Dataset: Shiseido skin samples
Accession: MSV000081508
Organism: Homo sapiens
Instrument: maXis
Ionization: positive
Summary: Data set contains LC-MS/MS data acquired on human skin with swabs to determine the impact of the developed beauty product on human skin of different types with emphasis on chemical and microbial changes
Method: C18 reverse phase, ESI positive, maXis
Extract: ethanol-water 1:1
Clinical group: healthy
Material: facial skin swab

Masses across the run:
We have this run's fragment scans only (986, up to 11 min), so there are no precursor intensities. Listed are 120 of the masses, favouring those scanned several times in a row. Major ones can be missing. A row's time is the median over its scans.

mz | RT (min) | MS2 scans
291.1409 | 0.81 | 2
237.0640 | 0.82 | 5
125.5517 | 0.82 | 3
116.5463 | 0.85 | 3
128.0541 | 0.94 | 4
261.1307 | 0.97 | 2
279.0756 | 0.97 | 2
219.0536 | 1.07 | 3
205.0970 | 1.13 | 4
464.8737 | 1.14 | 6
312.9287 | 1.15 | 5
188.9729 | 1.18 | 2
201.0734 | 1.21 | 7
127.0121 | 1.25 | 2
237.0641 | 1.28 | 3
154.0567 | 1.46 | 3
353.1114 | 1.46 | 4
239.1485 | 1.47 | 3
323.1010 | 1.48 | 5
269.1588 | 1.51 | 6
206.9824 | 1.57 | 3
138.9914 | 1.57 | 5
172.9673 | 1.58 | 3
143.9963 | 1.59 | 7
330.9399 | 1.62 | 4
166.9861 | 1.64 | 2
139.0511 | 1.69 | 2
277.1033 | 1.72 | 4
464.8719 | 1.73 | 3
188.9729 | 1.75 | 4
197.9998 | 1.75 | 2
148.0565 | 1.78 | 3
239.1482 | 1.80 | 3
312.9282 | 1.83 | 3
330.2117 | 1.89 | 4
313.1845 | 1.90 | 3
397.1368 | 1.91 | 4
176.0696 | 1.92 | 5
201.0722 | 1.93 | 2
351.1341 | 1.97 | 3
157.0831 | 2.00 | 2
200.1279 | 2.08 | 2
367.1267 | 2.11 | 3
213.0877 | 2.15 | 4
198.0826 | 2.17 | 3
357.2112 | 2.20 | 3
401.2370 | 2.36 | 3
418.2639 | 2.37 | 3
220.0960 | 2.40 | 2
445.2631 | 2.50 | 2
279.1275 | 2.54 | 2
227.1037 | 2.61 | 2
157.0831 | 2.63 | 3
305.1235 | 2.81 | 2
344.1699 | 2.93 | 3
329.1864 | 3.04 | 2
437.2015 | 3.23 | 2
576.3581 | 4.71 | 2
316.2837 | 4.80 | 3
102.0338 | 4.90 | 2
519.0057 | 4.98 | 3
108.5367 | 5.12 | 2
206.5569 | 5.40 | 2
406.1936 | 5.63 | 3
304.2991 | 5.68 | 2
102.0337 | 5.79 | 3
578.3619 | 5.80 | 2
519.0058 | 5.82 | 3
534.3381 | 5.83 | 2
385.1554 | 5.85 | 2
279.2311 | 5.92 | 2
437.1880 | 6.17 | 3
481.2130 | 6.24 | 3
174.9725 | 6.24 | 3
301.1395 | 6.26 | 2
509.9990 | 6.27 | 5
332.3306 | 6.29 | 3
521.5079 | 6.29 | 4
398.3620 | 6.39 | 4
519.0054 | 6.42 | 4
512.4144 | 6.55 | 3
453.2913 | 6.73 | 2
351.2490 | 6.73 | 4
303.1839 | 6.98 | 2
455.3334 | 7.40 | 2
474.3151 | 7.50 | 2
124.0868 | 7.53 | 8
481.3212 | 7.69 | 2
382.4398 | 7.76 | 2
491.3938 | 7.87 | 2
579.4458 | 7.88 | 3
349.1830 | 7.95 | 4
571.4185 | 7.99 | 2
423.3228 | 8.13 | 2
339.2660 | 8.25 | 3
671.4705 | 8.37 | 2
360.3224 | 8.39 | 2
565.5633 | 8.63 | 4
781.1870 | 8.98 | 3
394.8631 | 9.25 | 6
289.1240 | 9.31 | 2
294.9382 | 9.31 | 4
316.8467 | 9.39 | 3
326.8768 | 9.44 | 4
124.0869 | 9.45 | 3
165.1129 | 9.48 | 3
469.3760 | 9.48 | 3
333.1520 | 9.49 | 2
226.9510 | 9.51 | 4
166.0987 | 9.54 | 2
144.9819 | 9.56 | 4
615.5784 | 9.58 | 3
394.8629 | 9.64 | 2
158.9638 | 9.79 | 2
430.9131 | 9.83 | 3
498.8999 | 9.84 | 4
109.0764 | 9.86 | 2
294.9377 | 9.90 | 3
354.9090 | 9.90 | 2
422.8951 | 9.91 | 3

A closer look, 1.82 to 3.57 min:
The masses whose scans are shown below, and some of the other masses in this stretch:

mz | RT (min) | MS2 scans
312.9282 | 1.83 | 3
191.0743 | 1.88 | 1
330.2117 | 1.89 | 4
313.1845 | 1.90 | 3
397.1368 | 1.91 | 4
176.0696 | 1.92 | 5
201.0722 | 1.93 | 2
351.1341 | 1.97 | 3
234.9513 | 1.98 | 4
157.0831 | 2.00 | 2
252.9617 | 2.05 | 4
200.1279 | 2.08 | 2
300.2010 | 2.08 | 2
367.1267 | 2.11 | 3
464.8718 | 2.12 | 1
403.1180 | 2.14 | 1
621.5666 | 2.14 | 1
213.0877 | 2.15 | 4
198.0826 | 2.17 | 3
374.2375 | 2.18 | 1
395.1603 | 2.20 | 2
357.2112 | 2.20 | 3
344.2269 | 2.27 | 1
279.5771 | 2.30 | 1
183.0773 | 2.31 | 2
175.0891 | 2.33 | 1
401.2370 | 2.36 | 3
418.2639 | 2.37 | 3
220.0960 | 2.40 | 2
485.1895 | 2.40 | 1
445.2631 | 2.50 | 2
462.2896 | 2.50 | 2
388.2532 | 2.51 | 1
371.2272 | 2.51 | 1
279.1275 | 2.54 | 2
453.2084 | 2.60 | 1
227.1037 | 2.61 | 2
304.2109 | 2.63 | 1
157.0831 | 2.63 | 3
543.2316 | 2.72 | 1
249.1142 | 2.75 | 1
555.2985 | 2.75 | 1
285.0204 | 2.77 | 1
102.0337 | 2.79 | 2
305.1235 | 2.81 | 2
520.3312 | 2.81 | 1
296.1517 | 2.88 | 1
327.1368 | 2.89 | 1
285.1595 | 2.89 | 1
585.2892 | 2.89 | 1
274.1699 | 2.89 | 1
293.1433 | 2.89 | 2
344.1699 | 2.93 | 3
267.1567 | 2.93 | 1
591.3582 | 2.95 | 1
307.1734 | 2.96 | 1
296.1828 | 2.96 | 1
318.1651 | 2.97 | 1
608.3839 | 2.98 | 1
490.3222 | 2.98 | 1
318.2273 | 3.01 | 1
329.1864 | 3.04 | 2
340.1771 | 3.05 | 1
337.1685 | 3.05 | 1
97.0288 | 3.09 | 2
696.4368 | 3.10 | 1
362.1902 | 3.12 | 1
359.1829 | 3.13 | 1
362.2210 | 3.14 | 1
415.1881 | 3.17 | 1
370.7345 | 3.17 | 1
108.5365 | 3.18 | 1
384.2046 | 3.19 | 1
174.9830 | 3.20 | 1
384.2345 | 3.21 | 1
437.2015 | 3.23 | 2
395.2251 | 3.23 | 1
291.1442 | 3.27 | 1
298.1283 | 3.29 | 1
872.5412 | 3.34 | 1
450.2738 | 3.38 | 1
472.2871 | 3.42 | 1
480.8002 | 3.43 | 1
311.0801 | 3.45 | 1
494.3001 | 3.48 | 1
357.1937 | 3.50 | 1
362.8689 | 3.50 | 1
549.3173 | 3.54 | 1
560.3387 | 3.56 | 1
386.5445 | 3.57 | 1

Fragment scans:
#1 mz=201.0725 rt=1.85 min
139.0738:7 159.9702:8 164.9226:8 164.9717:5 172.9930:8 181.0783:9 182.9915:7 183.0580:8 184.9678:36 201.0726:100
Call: Reads as inorganic or metal-containing ion. A better scan would help confirm this. Confidence 0.76.

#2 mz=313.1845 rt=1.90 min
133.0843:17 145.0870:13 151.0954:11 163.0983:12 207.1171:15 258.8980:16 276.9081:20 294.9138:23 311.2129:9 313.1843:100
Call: Composition C13H29O8+; not identified further. A better scan would help confirm this.

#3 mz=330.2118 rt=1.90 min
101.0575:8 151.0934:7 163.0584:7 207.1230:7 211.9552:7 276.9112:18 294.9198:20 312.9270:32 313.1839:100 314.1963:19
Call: Ion formula probably C13H32NO8+. This ion alone may not settle the call. Confidence 0.70.
Assigned peaks: 163.0584: C6H11O5+; 313.1839: C13H29O8+ loss of NH3

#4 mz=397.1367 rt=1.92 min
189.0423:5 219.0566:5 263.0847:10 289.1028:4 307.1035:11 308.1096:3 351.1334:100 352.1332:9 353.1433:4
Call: Neutral losses: CH2O2 to 351.1334. Tentative formulas, best first: C16H21N4O8+, score 0.14; C19H22N2NaO6+, score 0.09. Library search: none.

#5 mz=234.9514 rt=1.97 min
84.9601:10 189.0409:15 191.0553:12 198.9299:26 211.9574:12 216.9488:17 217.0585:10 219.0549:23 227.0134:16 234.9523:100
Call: Reads as inorganic or metal-containing ion. A better scan would help confirm this. Confidence 0.77.

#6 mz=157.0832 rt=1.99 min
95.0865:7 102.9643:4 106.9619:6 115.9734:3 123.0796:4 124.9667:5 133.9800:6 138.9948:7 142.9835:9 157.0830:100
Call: Ion formula probably C6H14NaO3+. A better scan would help confirm this.

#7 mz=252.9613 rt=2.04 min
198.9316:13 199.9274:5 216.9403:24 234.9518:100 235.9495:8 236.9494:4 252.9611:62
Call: Reads as inorganic or metal-containing ion. Confidence 0.80.

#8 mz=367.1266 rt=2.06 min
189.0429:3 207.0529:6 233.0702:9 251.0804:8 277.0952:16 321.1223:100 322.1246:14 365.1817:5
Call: Neutral losses: CH2O2 to 321.1223. Tentative formulas, best first: C18H18F3N2O3+, score 0.56. If right, neutral C18H17F3N2O3, [M+H]+. Assuming C18H18F3N2O3+: fragment formulas: 321.1223 C17H16F3N2O+, 277.0952 C15H12F3N2+. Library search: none.

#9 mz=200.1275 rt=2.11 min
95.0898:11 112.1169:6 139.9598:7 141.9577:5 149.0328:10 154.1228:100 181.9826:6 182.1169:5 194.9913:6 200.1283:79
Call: Likely formula C10H17NO3 ([M+H]+, ion C10H18NO3+). Confidence 0.91. Likely class: Carboxylic acids and derivatives. A better scan would help confirm this.
Ranked candidates for C10H17NO3 [M+H]+: 4-(acetamidomethyl)cyclohexane-1-carboxylic acid, CC(=O)NCC1CCC(C(=O)O)CC1 (0.25); 1-acetamido-4-methylcyclohexane-1-carboxylic acid, CC(=O)NC1(C(=O)O)CCC(C)CC1 (0.06); 2-acetamido-2-cyclohexylacetic acid, CC(=O)NC(C(=O)O)C1CCCCC1 (0.05); none of these (0.64)
Assigned peaks: 154.1228: C9H16NO+ loss of CH2O2; 182.1169: C10H16NO2+ loss of H2O; 200.1283: C10H18NO3+ (precursor)

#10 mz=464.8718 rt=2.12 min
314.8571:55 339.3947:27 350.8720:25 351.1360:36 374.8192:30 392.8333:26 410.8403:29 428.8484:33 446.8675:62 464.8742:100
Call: Neutral losses: 2 H2O to 428.8484, 3 H2O to 410.8403. Formula: undetermined. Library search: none.

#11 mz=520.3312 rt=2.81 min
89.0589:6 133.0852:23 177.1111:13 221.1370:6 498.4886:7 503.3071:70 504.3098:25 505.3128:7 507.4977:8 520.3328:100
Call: Likely undecaethylene glycol, OCCOCCOCCOCCOCCOCCOCCOCCOCCOCCOCCO (C22H46O12, [M+NH4]+). Confidence 0.83. Likely class: Organooxygen compounds.
Ranked candidates for C22H46O12 [M+NH4]+: undecaethylene glycol, OCCOCCOCCOCCOCCOCCOCCOCCOCCOCCOCCO (0.83); none of these (0.17)
Assigned peaks: 89.0589: C4H9O2+ (piece *CCOCCO); 133.0852: C6H13O3+ (piece *CCOCCOCCO); 177.1111: C8H17O4+ (piece *CCOCCOCCOCCO); 221.1370: C10H21O5+ (piece *CCOCCOCCOCCOCCO); 503.3071: C22H47O12+ loss of NH3; 520.3328: C22H50NO12+ (precursor)

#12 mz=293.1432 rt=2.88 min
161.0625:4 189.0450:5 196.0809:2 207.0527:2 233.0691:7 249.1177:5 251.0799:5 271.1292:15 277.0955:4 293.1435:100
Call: Reads as calcium adduct ion (CaC15H25O3+). Confidence 0.55.

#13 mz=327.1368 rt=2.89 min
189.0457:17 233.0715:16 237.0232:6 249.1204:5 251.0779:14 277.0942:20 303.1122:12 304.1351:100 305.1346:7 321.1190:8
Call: Reads as metal adduct ion. Confidence 0.56.

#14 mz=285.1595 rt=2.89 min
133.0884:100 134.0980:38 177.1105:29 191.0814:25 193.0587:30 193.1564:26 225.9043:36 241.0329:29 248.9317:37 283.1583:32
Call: Likely formula C17H20N2O2 ([M+H]+, ion C17H21N2O2+). Much of the strong signal is not assigned to this ion.

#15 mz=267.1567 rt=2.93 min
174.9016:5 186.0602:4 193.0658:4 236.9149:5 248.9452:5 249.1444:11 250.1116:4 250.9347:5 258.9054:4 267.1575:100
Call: Composition C13H24NaO4+; not identified further. A better scan would help confirm this.

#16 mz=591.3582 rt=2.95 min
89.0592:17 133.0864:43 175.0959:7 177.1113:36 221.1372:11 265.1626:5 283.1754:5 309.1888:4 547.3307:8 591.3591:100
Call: Likely HO-PEG13-OH, OCCOCCOCCOCCOCCOCCOCCOCCOCCOCCOCCOCCOCCO (C26H54O14, [M+H]+). Confidence 0.89. Likely class: Organooxygen compounds.
Ranked candidates for C26H54O14 [M+H]+: HO-PEG13-OH, OCCOCCOCCOCCOCCOCCOCCOCCOCCOCCOCCOCCOCCO (0.89); none of these (0.11)
Assigned peaks: 89.0592: C4H9O2+ (piece *CCOCCO); 133.0864: C6H13O3+ (piece *CCOCCOCCO); 175.0959: C8H15O4+; 177.1113: C8H17O4+ (piece *CCOCCOCCOCCO); 221.1372: C10H21O5+ (piece *CCOCCOCCOCCOCCO); 265.1626: C12H25O6+ (piece *CCOCCOCCOCCOCCOCCO); 283.1754: C12H27O7+ (piece *OCCOCCOCCOCCOCCOCCO); 547.3307: C24H51O13+ loss of C2H4O; 591.3591: C26H55O14+ (precursor)

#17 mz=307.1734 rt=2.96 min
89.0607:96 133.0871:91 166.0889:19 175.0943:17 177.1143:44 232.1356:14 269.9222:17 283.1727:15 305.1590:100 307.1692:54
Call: Small ions: 89.0607 C4H9O2+. Possible markers: 89.0607 (polyethylene glycol unit). Tentative formulas, best first: C14H27O7+, score 0.16. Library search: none.

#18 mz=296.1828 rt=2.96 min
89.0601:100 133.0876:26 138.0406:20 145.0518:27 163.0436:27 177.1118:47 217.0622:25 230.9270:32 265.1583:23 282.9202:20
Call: Ion formula probably C16H26NO4+. A better scan would help confirm this. Much of the strong signal is not assigned to this ion.

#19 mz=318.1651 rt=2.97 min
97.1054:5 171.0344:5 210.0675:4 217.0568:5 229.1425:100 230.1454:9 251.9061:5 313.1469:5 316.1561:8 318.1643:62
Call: Ion formula probably C16H25NNaO4+. This ion alone may not settle the call. Confidence 0.74.

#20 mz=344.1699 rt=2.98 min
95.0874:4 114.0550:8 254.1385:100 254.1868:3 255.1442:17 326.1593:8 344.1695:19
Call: Tentative formulas, best first: C15H27N3O4P+, score 0.09. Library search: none.

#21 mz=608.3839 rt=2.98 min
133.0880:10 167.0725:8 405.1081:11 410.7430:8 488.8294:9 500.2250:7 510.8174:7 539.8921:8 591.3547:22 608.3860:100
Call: Appears at about the same time as scan 16, and the two masses fit one molecule, C26H54O14, as [M+H]+ there and [M+NH4]+ here. That would make the ion C26H58NO14+.

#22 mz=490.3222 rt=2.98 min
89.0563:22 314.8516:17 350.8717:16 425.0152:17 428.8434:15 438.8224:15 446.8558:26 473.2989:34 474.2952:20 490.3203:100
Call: Ion formula probably C21H48NO11+. A better scan would help confirm this. Much of the strong signal is not assigned to this ion.

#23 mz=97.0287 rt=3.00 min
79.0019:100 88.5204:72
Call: Ion formula probably C5H5O2+. A better scan would help confirm this.

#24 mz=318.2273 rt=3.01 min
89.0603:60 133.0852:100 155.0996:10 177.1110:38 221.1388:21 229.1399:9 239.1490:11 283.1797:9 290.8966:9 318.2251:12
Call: Small ions: 89.0603 C4H9O2+. Possible markers: 89.0603 (polyethylene glycol unit). Tentative formulas, best first: C16H32NO5+, score 0.50. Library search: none.

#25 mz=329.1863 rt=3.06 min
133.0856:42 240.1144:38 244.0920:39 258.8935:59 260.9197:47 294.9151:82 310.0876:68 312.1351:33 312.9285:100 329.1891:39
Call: Ion formula probably C19H25N2O3+. A better scan would help confirm this. Much of the strong signal is not assigned to this ion.

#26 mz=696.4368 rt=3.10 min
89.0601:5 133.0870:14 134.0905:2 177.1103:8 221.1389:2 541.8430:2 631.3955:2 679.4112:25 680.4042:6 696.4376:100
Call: Ion formula probably C30H66NO16+. Confidence 0.75. Likely class: Organooxygen compounds.
Assigned peaks: 89.0601: C4H9O2+; 133.0870: C6H13O3+; 177.1103: C8H17O4+; 221.1389: C10H21O5+; 631.3955: C29H59O14+; 679.4112: C30H63O16+ loss of NH3; 680.4042: C29H62NO16+ loss of CH4; 696.4376: C30H66NO16+ (precursor)

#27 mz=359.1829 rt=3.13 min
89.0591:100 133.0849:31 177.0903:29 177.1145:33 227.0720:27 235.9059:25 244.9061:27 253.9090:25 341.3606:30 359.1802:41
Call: Small ions: 89.0591 C4H9O2+. Possible markers: 89.0591 (polyethylene glycol unit). Formula: undetermined. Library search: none.

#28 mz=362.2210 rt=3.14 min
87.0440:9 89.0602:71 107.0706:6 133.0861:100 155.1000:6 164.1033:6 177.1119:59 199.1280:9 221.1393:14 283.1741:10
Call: Small ions: 89.0602 C4H9O2+, 87.0440 C4H7O2+. Possible markers: 89.0602 (polyethylene glycol unit). Formula: undetermined. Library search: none.

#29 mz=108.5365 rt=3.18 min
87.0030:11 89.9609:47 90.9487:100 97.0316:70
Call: Reads as inorganic or metal-containing ion. Confidence 0.80.

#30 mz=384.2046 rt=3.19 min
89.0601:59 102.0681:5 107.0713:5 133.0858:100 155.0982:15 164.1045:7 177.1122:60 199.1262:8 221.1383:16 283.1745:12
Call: Ion formula probably C19H30NO7+. The call may need more than this one scan. Confidence 0.53.
Assigned peaks: 89.0601: C4H9O2+; 107.0713: C4H11O3+; 133.0858: C6H13O3+; 177.1122: C8H17O4+; 221.1383: C10H21O5+

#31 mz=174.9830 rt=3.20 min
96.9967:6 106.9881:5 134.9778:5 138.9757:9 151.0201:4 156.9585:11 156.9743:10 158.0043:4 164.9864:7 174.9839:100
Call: Reads as inorganic or metal-containing ion. A better scan would help confirm this. Confidence 0.78.

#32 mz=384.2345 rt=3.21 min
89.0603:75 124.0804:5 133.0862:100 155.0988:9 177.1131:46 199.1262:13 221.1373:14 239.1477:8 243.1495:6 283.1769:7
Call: Likely formula C18H35NO6 ([M+Na]+, ion C18H35NNaO6+). This ion alone may not settle the call. Confidence 0.70.
Assigned peaks: 89.0603: C4H9O2+; 133.0862: C6H13O3+; 177.1131: C8H17O4+; 221.1373: C10H21O5+; 239.1477: C10H23O6+

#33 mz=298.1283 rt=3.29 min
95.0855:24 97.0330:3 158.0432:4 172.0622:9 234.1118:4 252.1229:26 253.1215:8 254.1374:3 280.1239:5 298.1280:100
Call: Ion formula probably C14H20NO6+. Confidence 0.51.
Assigned peaks: 95.0855: C7H11+; 158.0432: C6H8NO4+; 172.0622: C7H10NO4+; 234.1118: C13H16NO3+ loss of CH2O2 + H2O; 252.1229: C13H18NO4+ loss of CH2O2; 254.1374: C13H20NO4+ loss of CO2; 298.1280: C14H20NO6+ (precursor)

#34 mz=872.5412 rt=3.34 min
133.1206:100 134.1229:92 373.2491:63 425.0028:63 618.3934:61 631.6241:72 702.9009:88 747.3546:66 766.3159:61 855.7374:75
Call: Ion formula probably C38H82NO20+. A better scan would help confirm this.

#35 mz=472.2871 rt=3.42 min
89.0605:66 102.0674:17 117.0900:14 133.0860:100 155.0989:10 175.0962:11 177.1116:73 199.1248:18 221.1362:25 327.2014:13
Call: Small ions: 89.0605 C4H9O2+. Possible markers: 89.0605 (polyethylene glycol unit). Formula: undetermined. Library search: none.

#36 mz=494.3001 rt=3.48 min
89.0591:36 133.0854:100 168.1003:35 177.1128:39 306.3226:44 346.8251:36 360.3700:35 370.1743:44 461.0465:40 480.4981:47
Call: Small ions: 89.0591 C4H9O2+. Possible markers: 89.0591 (polyethylene glycol unit). Formula: undetermined. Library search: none.

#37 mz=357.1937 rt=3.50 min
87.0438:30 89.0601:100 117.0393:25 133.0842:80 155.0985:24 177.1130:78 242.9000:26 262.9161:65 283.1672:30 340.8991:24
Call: Small ions: 89.0601 C4H9O2+, 87.0438 C4H7O2+. Possible markers: 89.0601 (polyethylene glycol unit). Formula: undetermined. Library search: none.

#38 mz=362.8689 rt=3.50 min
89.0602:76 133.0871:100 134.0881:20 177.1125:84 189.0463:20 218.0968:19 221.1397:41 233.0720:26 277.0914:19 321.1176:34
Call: Small ions: 89.0602 C4H9O2+. Possible markers: 89.0602 (polyethylene glycol unit). Formula: undetermined. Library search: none.

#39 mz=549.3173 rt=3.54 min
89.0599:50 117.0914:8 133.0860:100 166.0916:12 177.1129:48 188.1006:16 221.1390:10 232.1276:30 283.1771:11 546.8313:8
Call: Ion formula probably C23H49O14+. A better scan would help confirm this. Confidence 0.68.
Ranked candidates for C23H48O14 [M+H]+: OCCOCCOCCOCCOCCOC(CO)(CO)OCCOCCOCCOCCOCCO (0.25); none of these (0.75)
Assigned peaks: 89.0599: C4H9O2+; 117.0914: C6H13O2+; 133.0860: C6H13O3+; 177.1129: C8H17O4+; 221.1390: C10H21O5+; 283.1771: C12H27O7+

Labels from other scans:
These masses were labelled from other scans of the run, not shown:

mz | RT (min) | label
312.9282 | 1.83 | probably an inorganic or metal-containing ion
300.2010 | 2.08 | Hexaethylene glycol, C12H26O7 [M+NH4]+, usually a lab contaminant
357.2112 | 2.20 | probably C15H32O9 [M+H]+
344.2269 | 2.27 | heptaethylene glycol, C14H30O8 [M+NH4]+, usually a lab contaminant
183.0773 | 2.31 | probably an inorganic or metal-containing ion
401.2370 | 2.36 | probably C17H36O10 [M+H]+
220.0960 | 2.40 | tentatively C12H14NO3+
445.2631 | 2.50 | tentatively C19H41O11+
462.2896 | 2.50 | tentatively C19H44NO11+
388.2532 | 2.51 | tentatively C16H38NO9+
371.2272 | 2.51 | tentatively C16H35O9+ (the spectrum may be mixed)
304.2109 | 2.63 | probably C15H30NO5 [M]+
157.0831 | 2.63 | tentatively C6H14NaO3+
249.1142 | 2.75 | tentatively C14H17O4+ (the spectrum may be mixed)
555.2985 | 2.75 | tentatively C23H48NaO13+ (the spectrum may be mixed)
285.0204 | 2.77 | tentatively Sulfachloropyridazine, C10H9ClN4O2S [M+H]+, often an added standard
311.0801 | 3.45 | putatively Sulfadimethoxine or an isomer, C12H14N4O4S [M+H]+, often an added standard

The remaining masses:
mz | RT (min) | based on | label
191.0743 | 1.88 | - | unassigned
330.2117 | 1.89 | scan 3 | tentatively C13H32NO8+
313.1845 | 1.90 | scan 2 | probably C13H29O8+
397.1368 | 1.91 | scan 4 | unassigned
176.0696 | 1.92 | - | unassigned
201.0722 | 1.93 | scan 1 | probably an inorganic or metal-containing ion
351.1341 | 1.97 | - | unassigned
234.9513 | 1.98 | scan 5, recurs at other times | probably an inorganic or metal-containing ion (perhaps background, or a peak's tail)
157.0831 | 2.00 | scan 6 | tentatively C6H14NaO3+
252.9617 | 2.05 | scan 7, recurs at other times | probably an inorganic or metal-containing ion (perhaps background, or a peak's tail)
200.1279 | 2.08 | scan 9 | probably C10H17NO3 [M+H]+
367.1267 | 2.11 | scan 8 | unassigned
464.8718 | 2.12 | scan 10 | unassigned
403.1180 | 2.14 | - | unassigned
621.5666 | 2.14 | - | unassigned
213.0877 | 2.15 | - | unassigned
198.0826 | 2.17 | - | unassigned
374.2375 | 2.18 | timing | probably [M+NH4]+ of the molecule that gives 357.2112 (C15H32O9)
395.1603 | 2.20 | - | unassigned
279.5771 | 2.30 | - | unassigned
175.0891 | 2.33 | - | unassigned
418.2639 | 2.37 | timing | probably [M+NH4]+ of the molecule that gives 401.2370 (C17H36O10)
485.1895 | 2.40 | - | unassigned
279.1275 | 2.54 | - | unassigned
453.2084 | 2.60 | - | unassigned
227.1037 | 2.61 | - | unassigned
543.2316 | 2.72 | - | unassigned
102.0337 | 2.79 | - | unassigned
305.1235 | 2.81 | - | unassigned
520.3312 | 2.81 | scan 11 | likely undecaethylene glycol, C22H46O12 [M+NH4]+, usually a lab contaminant
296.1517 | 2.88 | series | likely a PEG-type polymer or detergent, one of a series with steps of C2H4O
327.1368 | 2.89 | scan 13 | probably a metal adduct ion
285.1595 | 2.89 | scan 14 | probably C17H20N2O2 [M+H]+ (the spectrum may be mixed)
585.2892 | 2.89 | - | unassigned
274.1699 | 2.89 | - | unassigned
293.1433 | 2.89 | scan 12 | probably a calcium adduct ion
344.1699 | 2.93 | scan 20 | unassigned
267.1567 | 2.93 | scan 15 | probably C13H24NaO4+
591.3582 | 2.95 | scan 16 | likely HO-PEG13-OH, C26H54O14 [M+H]+, usually a lab contaminant
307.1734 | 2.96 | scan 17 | unassigned
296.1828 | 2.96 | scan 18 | tentatively C16H26NO4+ (the spectrum may be mixed)
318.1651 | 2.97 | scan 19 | tentatively C16H25NNaO4+, in a PEG-type series, so probably a contaminant
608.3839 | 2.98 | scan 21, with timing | probably [M+NH4]+ of the molecule that gives 591.3582 (likely HO-PEG13-OH), usually a lab contaminant
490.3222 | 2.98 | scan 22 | tentatively C21H48NO11+ (the spectrum may be mixed)
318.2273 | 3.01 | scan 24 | unassigned
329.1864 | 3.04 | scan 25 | tentatively C19H25N2O3+ (the spectrum may be mixed)
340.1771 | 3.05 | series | likely a PEG-type polymer or detergent, one of a series with steps of C2H4O
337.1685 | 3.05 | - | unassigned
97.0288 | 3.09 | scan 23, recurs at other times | tentatively C5H5O2+ (perhaps background, or a peak's tail)
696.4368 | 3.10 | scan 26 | tentatively C30H66NO16+
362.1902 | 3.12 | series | likely a PEG-type polymer or detergent, one of a series with steps of C2H4O
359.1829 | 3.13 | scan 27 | unassigned
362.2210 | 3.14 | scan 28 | unassigned
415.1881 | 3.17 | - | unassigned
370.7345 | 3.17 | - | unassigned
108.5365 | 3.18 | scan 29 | probably an inorganic or metal-containing ion
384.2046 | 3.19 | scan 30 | tentatively C19H30NO7+, in a PEG-type series, so probably a contaminant
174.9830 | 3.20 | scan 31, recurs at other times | probably an inorganic or metal-containing ion (perhaps background, or a peak's tail)
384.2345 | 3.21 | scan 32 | probably C18H35NO6 [M+Na]+
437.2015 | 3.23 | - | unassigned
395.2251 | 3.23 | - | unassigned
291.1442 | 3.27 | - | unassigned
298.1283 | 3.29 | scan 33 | tentatively C14H20NO6+
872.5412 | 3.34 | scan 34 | tentatively C38H82NO20+
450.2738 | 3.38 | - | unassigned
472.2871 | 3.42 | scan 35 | unassigned
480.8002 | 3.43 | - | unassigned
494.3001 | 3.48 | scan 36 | unassigned
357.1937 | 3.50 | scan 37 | unassigned
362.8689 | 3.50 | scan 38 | unassigned
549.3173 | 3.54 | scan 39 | tentatively C23H49O14+
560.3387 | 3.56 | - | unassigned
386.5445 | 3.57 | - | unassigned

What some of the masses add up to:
- At 2.20 min, 2 masses probably come from one molecule, C15H32O9: 357.2112 [M+H]+ and 374.2375 [M+NH4]+.
- At 2.36 min, 2 masses probably come from one molecule, C17H36O10: 401.2370 [M+H]+ and 418.2639 [M+NH4]+.
- At 2.95 min, 2 masses probably come from one molecule, likely HO-PEG13-OH (C26H54O14), usually a lab contaminant: 591.3582 [M+H]+ and 608.3839 [M+NH4]+.